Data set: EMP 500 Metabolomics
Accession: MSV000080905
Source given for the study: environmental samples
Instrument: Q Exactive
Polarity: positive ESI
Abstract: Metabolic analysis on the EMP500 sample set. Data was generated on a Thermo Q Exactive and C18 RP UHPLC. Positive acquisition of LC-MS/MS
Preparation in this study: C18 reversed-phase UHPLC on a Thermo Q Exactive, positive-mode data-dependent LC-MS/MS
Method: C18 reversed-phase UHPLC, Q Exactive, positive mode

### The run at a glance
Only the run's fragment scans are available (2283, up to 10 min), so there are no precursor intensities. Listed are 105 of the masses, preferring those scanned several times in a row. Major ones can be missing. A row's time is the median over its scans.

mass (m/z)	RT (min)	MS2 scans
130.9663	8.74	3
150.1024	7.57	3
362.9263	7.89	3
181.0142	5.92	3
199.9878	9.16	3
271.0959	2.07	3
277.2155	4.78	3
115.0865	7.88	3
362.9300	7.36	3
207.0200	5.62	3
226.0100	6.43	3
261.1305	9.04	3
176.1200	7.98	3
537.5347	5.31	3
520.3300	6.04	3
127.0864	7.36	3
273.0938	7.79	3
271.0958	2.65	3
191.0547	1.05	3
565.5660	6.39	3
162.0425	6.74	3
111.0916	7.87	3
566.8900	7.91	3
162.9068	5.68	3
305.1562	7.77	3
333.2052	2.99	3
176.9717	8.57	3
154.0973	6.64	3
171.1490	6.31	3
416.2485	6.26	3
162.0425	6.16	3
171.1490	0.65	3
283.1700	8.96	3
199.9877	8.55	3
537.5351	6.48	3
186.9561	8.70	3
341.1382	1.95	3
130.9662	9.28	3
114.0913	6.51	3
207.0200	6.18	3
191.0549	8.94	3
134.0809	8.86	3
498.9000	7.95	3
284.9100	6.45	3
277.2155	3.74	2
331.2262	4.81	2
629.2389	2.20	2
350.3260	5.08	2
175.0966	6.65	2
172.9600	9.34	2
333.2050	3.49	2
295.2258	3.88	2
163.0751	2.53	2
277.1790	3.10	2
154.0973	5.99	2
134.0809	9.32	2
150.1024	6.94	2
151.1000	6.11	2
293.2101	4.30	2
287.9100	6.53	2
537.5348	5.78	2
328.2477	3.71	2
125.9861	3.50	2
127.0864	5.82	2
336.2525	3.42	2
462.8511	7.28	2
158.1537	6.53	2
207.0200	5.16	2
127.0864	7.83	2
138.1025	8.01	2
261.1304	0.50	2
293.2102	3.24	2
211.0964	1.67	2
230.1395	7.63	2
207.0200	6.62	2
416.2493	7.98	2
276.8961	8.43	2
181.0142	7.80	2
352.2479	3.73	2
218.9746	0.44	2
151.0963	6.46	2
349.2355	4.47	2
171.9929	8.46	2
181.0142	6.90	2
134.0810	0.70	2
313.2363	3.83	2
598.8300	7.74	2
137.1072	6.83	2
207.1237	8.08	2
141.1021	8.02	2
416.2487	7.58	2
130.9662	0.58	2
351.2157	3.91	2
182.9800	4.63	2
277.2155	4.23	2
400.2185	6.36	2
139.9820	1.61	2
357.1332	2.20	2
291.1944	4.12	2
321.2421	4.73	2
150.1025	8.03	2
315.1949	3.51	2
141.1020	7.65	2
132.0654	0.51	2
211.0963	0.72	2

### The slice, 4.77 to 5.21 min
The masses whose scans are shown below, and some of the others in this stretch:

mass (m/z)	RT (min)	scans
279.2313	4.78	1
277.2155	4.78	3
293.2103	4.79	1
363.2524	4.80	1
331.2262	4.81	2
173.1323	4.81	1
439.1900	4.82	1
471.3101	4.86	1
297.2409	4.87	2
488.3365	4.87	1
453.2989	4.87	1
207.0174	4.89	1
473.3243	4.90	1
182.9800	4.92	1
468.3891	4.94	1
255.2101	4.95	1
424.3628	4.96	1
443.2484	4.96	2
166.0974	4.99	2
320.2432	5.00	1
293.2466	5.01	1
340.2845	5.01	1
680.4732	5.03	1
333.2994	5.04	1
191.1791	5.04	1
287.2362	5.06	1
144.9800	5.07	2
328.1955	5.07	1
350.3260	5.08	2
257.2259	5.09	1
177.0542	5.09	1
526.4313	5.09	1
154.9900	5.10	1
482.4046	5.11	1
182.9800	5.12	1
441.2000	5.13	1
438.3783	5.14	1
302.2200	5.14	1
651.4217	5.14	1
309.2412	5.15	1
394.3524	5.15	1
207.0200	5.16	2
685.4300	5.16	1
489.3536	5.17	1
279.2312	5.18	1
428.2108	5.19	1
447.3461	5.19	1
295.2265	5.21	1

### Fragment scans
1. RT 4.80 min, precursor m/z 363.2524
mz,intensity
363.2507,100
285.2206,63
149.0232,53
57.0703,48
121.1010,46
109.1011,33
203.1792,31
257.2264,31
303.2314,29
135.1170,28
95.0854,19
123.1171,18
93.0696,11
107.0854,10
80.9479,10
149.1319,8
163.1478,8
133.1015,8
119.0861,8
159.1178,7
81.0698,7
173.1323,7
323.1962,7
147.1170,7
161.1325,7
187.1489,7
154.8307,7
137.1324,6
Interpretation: The ion is C22H35O4+. Confidence 1.00.
Peak formulas, by exact mass:
  363.2507 precursor
  303.2314 C20H31O2+ loss of C2H4O2
  285.2206 C20H29O+ loss of C2H6O3
  257.2264 C19H29+
  203.1792 C15H23+
  187.1489 C14H19+
  173.1323 C13H17+
  163.1478 C12H19+
  161.1325 C12H17+
  149.1319 C11H17+
  149.0232 C8H5O3+
  147.1170 C11H15+
  137.1324 C10H17+
  135.1170 C10H15+
  133.1015 C10H13+
  123.1171 C9H15+
  121.1010 C9H13+
  119.0861 C9H11+
  109.1011 C8H13+
  107.0854 C8H11+
  95.0854 C7H11+
  93.0696 C7H9+
  81.0698 C6H9+
  57.0703 C4H9+

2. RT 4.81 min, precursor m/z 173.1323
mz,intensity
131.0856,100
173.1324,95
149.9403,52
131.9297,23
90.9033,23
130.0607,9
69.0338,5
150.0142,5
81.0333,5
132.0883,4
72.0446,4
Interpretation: The ion is C13H17+. Confidence 0.91.
Peak formulas, by exact mass:
  173.1324 precursor
  131.0856 C10H11+ loss of C3H6

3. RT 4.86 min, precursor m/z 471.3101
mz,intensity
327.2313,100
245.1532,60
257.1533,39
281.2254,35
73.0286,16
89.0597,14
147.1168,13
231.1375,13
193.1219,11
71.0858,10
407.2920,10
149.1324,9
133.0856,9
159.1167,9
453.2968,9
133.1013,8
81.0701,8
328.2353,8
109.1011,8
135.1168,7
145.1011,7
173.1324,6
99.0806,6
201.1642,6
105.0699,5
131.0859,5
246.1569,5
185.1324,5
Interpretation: Ion formula probably C29H43O5+. Confidence 0.82.
Peak formulas, by exact mass:
  327.2313 C22H31O2+
  281.2254 C21H29+
  257.1533 C17H21O2+
  245.1532 C16H21O2+
  231.1375 C15H19O2+
  201.1642 C15H21+
  193.1219 C12H17O2+
  185.1324 C14H17+
  173.1324 C13H17+
  159.1167 C12H15+
  149.1324 C11H17+
  147.1168 C11H15+
  145.1011 C11H13+
  135.1168 C10H15+
  133.1013 C10H13+
  131.0859 C10H11+
  109.1011 C8H13+
  105.0699 C8H9+
  99.0806 C6H11O+
  81.0701 C6H9+
  73.0286 C3H5O2+
  71.0858 C5H11+

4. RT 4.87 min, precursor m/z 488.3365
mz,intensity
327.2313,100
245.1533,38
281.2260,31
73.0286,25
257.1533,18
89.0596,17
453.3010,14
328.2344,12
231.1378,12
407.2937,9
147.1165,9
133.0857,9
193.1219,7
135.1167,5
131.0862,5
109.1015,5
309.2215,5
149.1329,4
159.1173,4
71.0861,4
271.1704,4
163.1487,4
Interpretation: Ion formula probably C29H46NO5+. This ion alone may not settle the call. Confidence 0.73.
Peak formulas, by exact mass:
  453.3010 C29H41O4+ loss of H2O + NH3
  407.2937 C28H39O2+
  327.2313 C22H31O2+
  309.2215 C22H29O+
  281.2260 C21H29+
  257.1533 C17H21O2+
  245.1533 C16H21O2+
  231.1378 C15H19O2+
  193.1219 C12H17O2+
  163.1487 C12H19+
  159.1173 C12H15+
  149.1329 C11H17+
  147.1165 C11H15+
  135.1167 C10H15+
  131.0862 C10H11+
  109.1015 C8H13+
  73.0286 C3H5O2+
  71.0861 C5H11+

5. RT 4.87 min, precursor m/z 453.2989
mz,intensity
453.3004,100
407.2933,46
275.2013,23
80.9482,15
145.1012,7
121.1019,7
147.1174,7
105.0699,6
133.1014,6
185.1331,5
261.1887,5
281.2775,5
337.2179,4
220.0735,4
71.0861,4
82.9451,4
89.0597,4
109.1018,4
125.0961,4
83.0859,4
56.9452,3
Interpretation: Ion formula probably C29H41O4+. Confidence 0.81.
Ranked candidates for C29H40O4 [M+H]+:
  CC1=C(O)C(O)C=C2C1=CC=C1C2(C)CCC2(C)C3CC(C)(C(=O)O)CCC3(C)CCC12C, p=0.23
  something else, p=0.77
Peak formulas, by exact mass:
  453.3004 precursor
  407.2933 C28H39O2+ loss of CH2O2
  275.2013 C18H27O2+
  185.1331 C14H17+
  147.1174 C11H15+
  145.1012 C11H13+
  133.1014 C10H13+
  125.0961 C8H13O+
  121.1019 C9H13+
  109.1018 C8H13+
  105.0699 C8H9+
  83.0859 C6H11+
  71.0861 C5H11+

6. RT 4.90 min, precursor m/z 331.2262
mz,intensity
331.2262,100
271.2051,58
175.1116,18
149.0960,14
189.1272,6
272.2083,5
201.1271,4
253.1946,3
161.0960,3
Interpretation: Ion C21H31O3+, likely [M+H]+ of C21H30O3; structure open. Confidence 0.96.
Ranked candidates for C21H30O3 [M+H]+:
  COC(=O)C1(C)CCCC2(C)C3CC4C(=O)CC3(C=C4C)CCC12, p=0.08
  COC(=O)C1(C)CCCC2(C)C1CCC1=CC(=O)C3(C)CCC12C3, p=0.08
  C=CC1(C)CCC2=C(CCC3C(C)(C(=O)OC)CCCC23C)C1=O, p=0.07
  something else, p=0.77
Peak formulas, by exact mass:
  331.2262 precursor
  271.2051 C19H27O+ loss of C2H4O2
  253.1946 C19H25+ loss of C2H6O3
  201.1271 C14H17O+
  189.1272 C13H17O+
  175.1116 C12H15O+
  161.0960 C11H13O+
  149.0960 C10H13O+

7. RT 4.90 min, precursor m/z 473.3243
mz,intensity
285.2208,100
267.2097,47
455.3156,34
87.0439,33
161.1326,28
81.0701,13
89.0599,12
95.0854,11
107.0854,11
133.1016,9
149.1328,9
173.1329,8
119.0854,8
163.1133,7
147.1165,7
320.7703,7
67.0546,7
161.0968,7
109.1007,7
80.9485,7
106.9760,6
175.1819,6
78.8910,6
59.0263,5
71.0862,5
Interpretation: Ion formula probably C29H45O5+. Confidence 0.86.
Peak formulas, by exact mass:
  455.3156 C29H43O4+ loss of H2O
  285.2208 C20H29O+
  267.2097 C20H27+
  173.1329 C13H17+
  161.1326 C12H17+
  161.0968 C11H13O+
  149.1328 C11H17+
  147.1165 C11H15+
  133.1016 C10H13+
  119.0854 C9H11+
  109.1007 C8H13+
  107.0854 C8H11+
  95.0854 C7H11+
  87.0439 C4H7O2+
  81.0701 C6H9+
  71.0862 C5H11+
  67.0546 C5H7+

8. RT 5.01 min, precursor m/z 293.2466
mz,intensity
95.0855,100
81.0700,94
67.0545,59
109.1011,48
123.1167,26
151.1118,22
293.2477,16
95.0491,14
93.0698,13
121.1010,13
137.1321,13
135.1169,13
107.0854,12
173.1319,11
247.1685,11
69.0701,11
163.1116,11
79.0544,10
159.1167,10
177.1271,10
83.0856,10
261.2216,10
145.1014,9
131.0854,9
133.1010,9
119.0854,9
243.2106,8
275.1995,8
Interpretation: A weak lead: FA 18:3 methyl ester, C19H32O2, [M+H]+. Confidence 0.59.
Peak formulas, by exact mass:
  293.2477 precursor
  261.2216 C18H29O+ loss of CH4O
  243.2106 C18H27+
  177.1271 C12H17O+
  163.1116 C11H15O+
  159.1167 C12H15+
  151.1118 C10H15O+
  145.1014 C11H13+
  137.1321 C10H17+
  135.1169 C10H15+
  133.1010 C10H13+
  131.0854 C10H11+
  123.1167 C9H15+
  121.1010 C9H13+
  119.0854 C9H11+
  109.1011 C8H13+
  107.0854 C8H11+
  95.0855 C7H11+
  95.0491 C6H7O+
  93.0698 C7H9+
  83.0856 C6H11+
  81.0700 C6H9+
  79.0544 C6H7+
  69.0701 C5H9+
  67.0545 C5H7+

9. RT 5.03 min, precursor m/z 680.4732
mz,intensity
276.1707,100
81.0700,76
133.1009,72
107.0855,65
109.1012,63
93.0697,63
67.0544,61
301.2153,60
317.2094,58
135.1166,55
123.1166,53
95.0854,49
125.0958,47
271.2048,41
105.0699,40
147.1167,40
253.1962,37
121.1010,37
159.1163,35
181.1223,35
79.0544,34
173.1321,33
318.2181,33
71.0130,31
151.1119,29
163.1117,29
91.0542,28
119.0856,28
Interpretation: Ion formula probably C38H66NO9+. Confidence 0.57.
Peak formulas, by exact mass:
  318.2181 C20H30O3+•
  301.2153 C20H29O2+
  271.2048 C19H27O+
  181.1223 C11H17O2+
  173.1321 C13H17+
  163.1117 C11H15O+
  159.1163 C12H15+
  151.1119 C10H15O+
  147.1167 C11H15+
  135.1166 C10H15+
  133.1009 C10H13+
  125.0958 C8H13O+
  123.1166 C9H15+
  121.1010 C9H13+
  119.0856 C9H11+
  109.1012 C8H13+
  107.0855 C8H11+
  105.0699 C8H9+
  95.0854 C7H11+
  93.0697 C7H9+
  91.0542 C7H7+
  81.0700 C6H9+
  79.0544 C6H7+
  71.0130 C3H3O2+
  67.0544 C5H7+

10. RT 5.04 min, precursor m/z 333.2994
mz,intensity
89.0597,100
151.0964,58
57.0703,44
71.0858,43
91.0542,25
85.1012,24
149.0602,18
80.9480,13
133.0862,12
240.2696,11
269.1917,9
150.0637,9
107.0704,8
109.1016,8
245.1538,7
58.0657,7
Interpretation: [M+H]+ of C19H40O4; a weak lead is 2-[2-(2-tridecoxyethoxy)ethoxy]ethanol, CCCCCCCCCCCCCOCCOCCOCCO or something close to it. Confidence 0.54.
Peak formulas, by exact mass:
  151.0964 C6H15O4+
  109.1016 C8H13+
  107.0704 C4H11O3+
  91.0542 C7H7+
  85.1012 C6H13+
  71.0858 C5H11+
  57.0703 C4H9+

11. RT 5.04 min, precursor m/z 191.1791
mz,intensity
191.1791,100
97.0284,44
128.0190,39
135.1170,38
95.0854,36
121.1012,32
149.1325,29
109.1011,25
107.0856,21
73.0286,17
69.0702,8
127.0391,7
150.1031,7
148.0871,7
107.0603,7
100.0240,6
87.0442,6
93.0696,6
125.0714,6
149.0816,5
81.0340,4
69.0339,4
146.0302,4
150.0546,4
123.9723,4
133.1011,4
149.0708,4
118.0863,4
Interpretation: The ion is C14H23+. Confidence 0.98.
Peak formulas, by exact mass:
  191.1791 precursor
  149.1325 C11H17+ loss of C3H6
  135.1170 C10H15+ loss of C4H8
  133.1011 C10H13+ loss of C4H10
  121.1012 C9H13+ loss of C5H10
  109.1011 C8H13+ loss of C6H10
  107.0856 C8H11+ loss of C6H12
  95.0854 C7H11+ loss of C7H12
  93.0696 C7H9+ loss of C7H14
  69.0702 C5H9+

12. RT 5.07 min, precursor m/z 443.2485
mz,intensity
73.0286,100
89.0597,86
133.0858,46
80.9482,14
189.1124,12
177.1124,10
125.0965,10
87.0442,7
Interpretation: Ion C19H39O11+, likely [M+H]+ of C19H38O11; structure open. Confidence 0.75.
Ranked candidates for C19H38O11 [M+H]+:
  O=COCCOCCOCCOCCOCCOCCOCCOCCOCCO (in silico), p=0.17
  O=C(O)CCOCCOCCOCCOCCOCCOCCOCCOCCO, p=0.05
  something else, p=0.78
Peak formulas, by exact mass:
  189.1124 C9H17O4+
  177.1124 C8H17O4+
  133.0858 C6H13O3+
  125.0965 C8H13O+
  89.0597 C4H9O2+
  87.0442 C4H7O2+
  73.0286 C3H5O2+

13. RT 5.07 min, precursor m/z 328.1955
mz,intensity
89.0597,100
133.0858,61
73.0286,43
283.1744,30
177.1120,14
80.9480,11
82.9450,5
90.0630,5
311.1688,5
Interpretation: [M+NH4]+ of C13H26O8, probably O=COCCOCCOCCOCCOCCOCCO. Confidence 0.75.
Ranked candidates for C13H26O8 [M+NH4]+:
  O=COCCOCCOCCOCCOCCOCCO, p=0.75
  something else, p=0.25
Peak formulas, by exact mass:
  311.1688 C13H27O8+ loss of NH3
  283.1744 C12H27O7+ loss of CH3NO
  177.1120 C8H17O4+ (*CCOCCOCCOCCO)
  133.0858 C6H13O3+ (*CCOCCOCCO)
  89.0597 C4H9O2+ (*CCOCCO)
  73.0286 C3H5O2+

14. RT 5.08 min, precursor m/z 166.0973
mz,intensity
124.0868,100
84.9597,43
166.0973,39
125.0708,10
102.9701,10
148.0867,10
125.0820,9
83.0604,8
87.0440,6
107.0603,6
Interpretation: Ion formula probably C8H12N3O+. Confidence 0.68.
Ranked candidates for C8H11N3O [M+H]+:
  N-(4,6-dimethylpyrimidin-2-yl)acetamide, CC(=O)Nc1nc(C)cc(C)n1, p=0.04
  1-(4,6-dimethyl-1,3,5-triazin-2-yl)propan-2-one, CC(=O)Cc1nc(C)nc(C)n1, p=0.03
  N-(2,6-dimethylpyrimidin-4-yl)acetamide, CC(=O)Nc1cc(C)nc(C)n1 (in silico), p=0.03
  something else, p=0.90
Peak formulas, by exact mass:
  166.0973 precursor
  148.0867 C8H10N3+ loss of H2O
  125.0708 C6H9N2O+ loss of C2H3N
  124.0868 C6H10N3+ loss of C2H2O
  107.0603 C6H7N2+ loss of C2H5NO
  83.0604 C4H7N2+ loss of C4H5NO

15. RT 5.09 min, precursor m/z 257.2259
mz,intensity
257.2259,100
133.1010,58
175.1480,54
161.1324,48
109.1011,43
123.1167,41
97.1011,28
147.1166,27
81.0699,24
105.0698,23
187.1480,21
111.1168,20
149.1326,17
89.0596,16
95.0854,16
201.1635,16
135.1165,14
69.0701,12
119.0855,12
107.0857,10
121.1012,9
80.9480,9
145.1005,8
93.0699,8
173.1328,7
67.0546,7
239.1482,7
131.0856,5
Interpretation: Appears at about the same time as scan 8, and together they fit one molecule, C19H32O2, as [M+H]+ there and [M+H-2H2O]+ here. So this ion is probably C19H29+.
Peak formulas, by exact mass:
  257.2259 precursor
  201.1635 C15H21+ loss of C4H8
  187.1480 C14H19+ loss of C5H10
  175.1480 C13H19+ loss of C6H10
  173.1328 C13H17+ loss of C6H12
  161.1324 C12H17+ loss of C7H12
  149.1326 C11H17+
  147.1166 C11H15+
  145.1005 C11H13+
  135.1165 C10H15+
  133.1010 C10H13+
  131.0856 C10H11+
  123.1167 C9H15+
  121.1012 C9H13+
  119.0855 C9H11+
  111.1168 C8H15+
  109.1011 C8H13+
  107.0857 C8H11+
  105.0698 C8H9+
  97.1011 C7H13+
  95.0854 C7H11+
  93.0699 C7H9+
  81.0699 C6H9+
  69.0701 C5H9+
  67.0546 C5H7+

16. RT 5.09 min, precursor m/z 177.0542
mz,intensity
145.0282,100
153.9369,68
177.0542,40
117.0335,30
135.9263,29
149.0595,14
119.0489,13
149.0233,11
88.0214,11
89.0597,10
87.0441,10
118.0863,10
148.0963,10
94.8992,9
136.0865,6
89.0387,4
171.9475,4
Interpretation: Ion C10H9O3+, likely [M+H]+ of C10H8O3; structure open. Confidence 0.84.
Peak formulas, by exact mass:
  177.0542 precursor
  149.0595 C9H9O2+ loss of CO
  149.0233 C8H5O3+ loss of C2H4
  145.0282 C9H5O2+ loss of CH4O
  119.0489 C8H7O+ loss of C2H2O2
  117.0335 C8H5O+ loss of C2H4O2
  89.0387 C7H5+ loss of C3H4O3

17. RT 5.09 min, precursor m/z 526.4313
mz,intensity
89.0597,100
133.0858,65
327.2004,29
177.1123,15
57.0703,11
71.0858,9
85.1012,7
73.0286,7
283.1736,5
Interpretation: Ion C27H60NO8+, likely [M+NH4]+ of C27H56O8; structure open. Confidence 0.97.
Ranked candidates for C27H56O8 [M+NH4]+:
  CCCCCCCCCCCCCOCCOCCOCCOCCOCCOCCOCCO, p=0.19
  CCCCCCCCCCCC(C)OCCOCCOCCOCCOCCOCCOCCO (in silico), p=0.10
  something else, p=0.71
Peak formulas, by exact mass:
  327.2004 C14H31O8+
  85.1012 C6H13+
  73.0286 C3H5O2+
  71.0858 C5H11+
  57.0703 C4H9+

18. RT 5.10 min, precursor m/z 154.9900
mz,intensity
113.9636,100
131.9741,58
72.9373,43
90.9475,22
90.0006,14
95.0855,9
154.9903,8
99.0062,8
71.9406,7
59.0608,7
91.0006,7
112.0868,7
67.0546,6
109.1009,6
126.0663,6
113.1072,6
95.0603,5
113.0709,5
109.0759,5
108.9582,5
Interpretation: Probably not a sample metabolite as such: iron adduct ion, FeC4H7N2O+. Confidence 0.94.

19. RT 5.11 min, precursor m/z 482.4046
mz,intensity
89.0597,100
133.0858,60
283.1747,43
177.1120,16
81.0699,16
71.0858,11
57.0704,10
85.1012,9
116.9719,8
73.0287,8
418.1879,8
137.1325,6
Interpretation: Ion C25H56NO7+, likely [M+NH4]+ of C25H52O7; structure open. Confidence 0.81.
Ranked candidates for C25H52O7 [M+NH4]+:
  CCCCCCCCCCCCCOCCOCCOCCOCCOCCOCCO, p=0.13
  CCCCCCCCCCCC(C)OCCOCCOCCOCCOCCOCCO (in silico), p=0.07
  something else, p=0.80
Peak formulas, by exact mass:
  283.1747 C12H27O7+
  137.1325 C10H17+
  85.1012 C6H13+
  81.0699 C6H9+
  73.0287 C3H5O2+
  71.0858 C5H11+
  57.0704 C4H9+

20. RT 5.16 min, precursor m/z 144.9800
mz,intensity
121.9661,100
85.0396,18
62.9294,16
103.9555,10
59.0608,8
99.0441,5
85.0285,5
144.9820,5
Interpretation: Reads as inorganic or metal-containing ion. A better scan would help confirm this. Confidence 0.78.

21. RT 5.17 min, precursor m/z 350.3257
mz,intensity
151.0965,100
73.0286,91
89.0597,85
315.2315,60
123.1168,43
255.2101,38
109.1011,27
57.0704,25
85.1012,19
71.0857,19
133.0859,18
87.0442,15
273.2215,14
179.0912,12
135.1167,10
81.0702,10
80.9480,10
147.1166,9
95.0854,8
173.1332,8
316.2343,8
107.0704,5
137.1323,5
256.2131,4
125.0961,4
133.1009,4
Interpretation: Appears at about the same time as scan 10, and the two masses fit one molecule, C19H40O4, as [M+H]+ there and [M+NH4]+ here. [M+NH4]+ of C19H40O4; a weak lead is 2-[2-(2-tridecoxyethoxy)ethoxy]ethanol, CCCCCCCCCCCCCOCCOCCOCCO or something close to it. Confidence 0.57. Likely class: Organooxygen compounds.
Peak formulas, by exact mass:
  151.0965 C6H15O4+
  147.1166 C11H15+
  137.1323 C10H17+
  135.1167 C10H15+
  133.1009 C10H13+
  125.0961 C8H13O+
  123.1168 C9H15+
  109.1011 C8H13+
  107.0704 C4H11O3+
  95.0854 C7H11+
  87.0442 C4H7O2+
  85.1012 C6H13+
  81.0702 C6H9+
  73.0286 C3H5O2+
  71.0857 C5H11+
  57.0704 C4H9+

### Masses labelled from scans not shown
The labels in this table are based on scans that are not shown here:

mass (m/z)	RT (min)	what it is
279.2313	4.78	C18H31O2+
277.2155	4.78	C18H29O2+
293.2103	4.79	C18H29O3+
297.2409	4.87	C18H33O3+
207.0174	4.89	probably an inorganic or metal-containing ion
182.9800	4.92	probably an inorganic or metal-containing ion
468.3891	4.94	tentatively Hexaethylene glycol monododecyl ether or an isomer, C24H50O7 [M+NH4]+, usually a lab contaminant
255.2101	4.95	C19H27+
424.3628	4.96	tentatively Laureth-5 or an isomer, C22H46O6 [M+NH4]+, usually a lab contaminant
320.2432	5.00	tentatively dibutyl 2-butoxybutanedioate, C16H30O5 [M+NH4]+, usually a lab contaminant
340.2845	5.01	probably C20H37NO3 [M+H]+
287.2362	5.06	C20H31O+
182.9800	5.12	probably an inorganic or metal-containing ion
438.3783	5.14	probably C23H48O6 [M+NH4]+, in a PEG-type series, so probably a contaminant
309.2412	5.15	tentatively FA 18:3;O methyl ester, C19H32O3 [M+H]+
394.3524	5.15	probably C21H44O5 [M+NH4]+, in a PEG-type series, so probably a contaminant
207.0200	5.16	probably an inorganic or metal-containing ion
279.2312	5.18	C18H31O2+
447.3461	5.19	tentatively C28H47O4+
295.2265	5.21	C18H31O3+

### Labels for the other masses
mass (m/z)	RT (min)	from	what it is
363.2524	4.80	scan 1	C22H35O4+
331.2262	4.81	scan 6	probably C21H30O3 [M+H]+
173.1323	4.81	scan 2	C13H17+
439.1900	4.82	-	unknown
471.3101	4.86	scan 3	tentatively C29H43O5+
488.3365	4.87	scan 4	tentatively C29H46NO5+
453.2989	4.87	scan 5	tentatively C29H41O4+
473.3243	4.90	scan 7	tentatively C29H45O5+
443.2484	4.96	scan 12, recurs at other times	probably C19H38O11 [M+H]+ (perhaps background, or a peak's tail)
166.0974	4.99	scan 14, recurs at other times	tentatively C8H12N3O+ (perhaps background, or a peak's tail)
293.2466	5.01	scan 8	tentatively FA 18:3 methyl ester, C19H32O2 [M+H]+
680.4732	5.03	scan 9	tentatively C38H66NO9+
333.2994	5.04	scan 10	tentatively 2-[2-(2-tridecoxyethoxy)ethoxy]ethanol or an isomer, C19H40O4 [M+H]+, usually a lab contaminant
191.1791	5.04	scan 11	C14H23+
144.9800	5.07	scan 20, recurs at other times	probably an inorganic or metal-containing ion (perhaps background, or a peak's tail)
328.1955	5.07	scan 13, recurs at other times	likely O=COCCOCCOCCOCCOCCOCCO, C13H26O8 [M+NH4]+, usually a lab contaminant (perhaps background, or a peak's tail)
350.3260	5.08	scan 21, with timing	probably [M+NH4]+ of the molecule that gives 333.2994 (tentatively 2-[2-(2-tridecoxyethoxy)ethoxy]ethanol or an isomer), usually a lab contaminant
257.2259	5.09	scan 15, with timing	probably [M+H-2H2O]+ of the molecule that gives 293.2466 (tentatively FA 18:3 methyl ester)
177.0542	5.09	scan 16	probably C10H8O3 [M+H]+
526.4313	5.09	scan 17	probably C27H56O8 [M+NH4]+, in a PEG-type series, so probably a contaminant
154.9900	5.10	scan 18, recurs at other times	probably an iron adduct ion (perhaps background, or a peak's tail)
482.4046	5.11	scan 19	probably C25H52O7 [M+NH4]+, in a PEG-type series, so probably a contaminant
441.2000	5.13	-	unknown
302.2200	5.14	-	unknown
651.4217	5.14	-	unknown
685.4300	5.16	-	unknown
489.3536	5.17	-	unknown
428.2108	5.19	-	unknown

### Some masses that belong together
- At 5.01 min, 2 masses probably come from one molecule, tentatively FA 18:3 methyl ester (C19H32O2): 293.2466 [M+H]+ and 257.2259 [M+H-2H2O]+.
- At 5.04 min, 2 masses probably come from one molecule, tentatively 2-[2-(2-tridecoxyethoxy)ethoxy]ethanol or an isomer (C19H40O4), usually a lab contaminant: 333.2994 [M+H]+ and 350.3260 [M+NH4]+.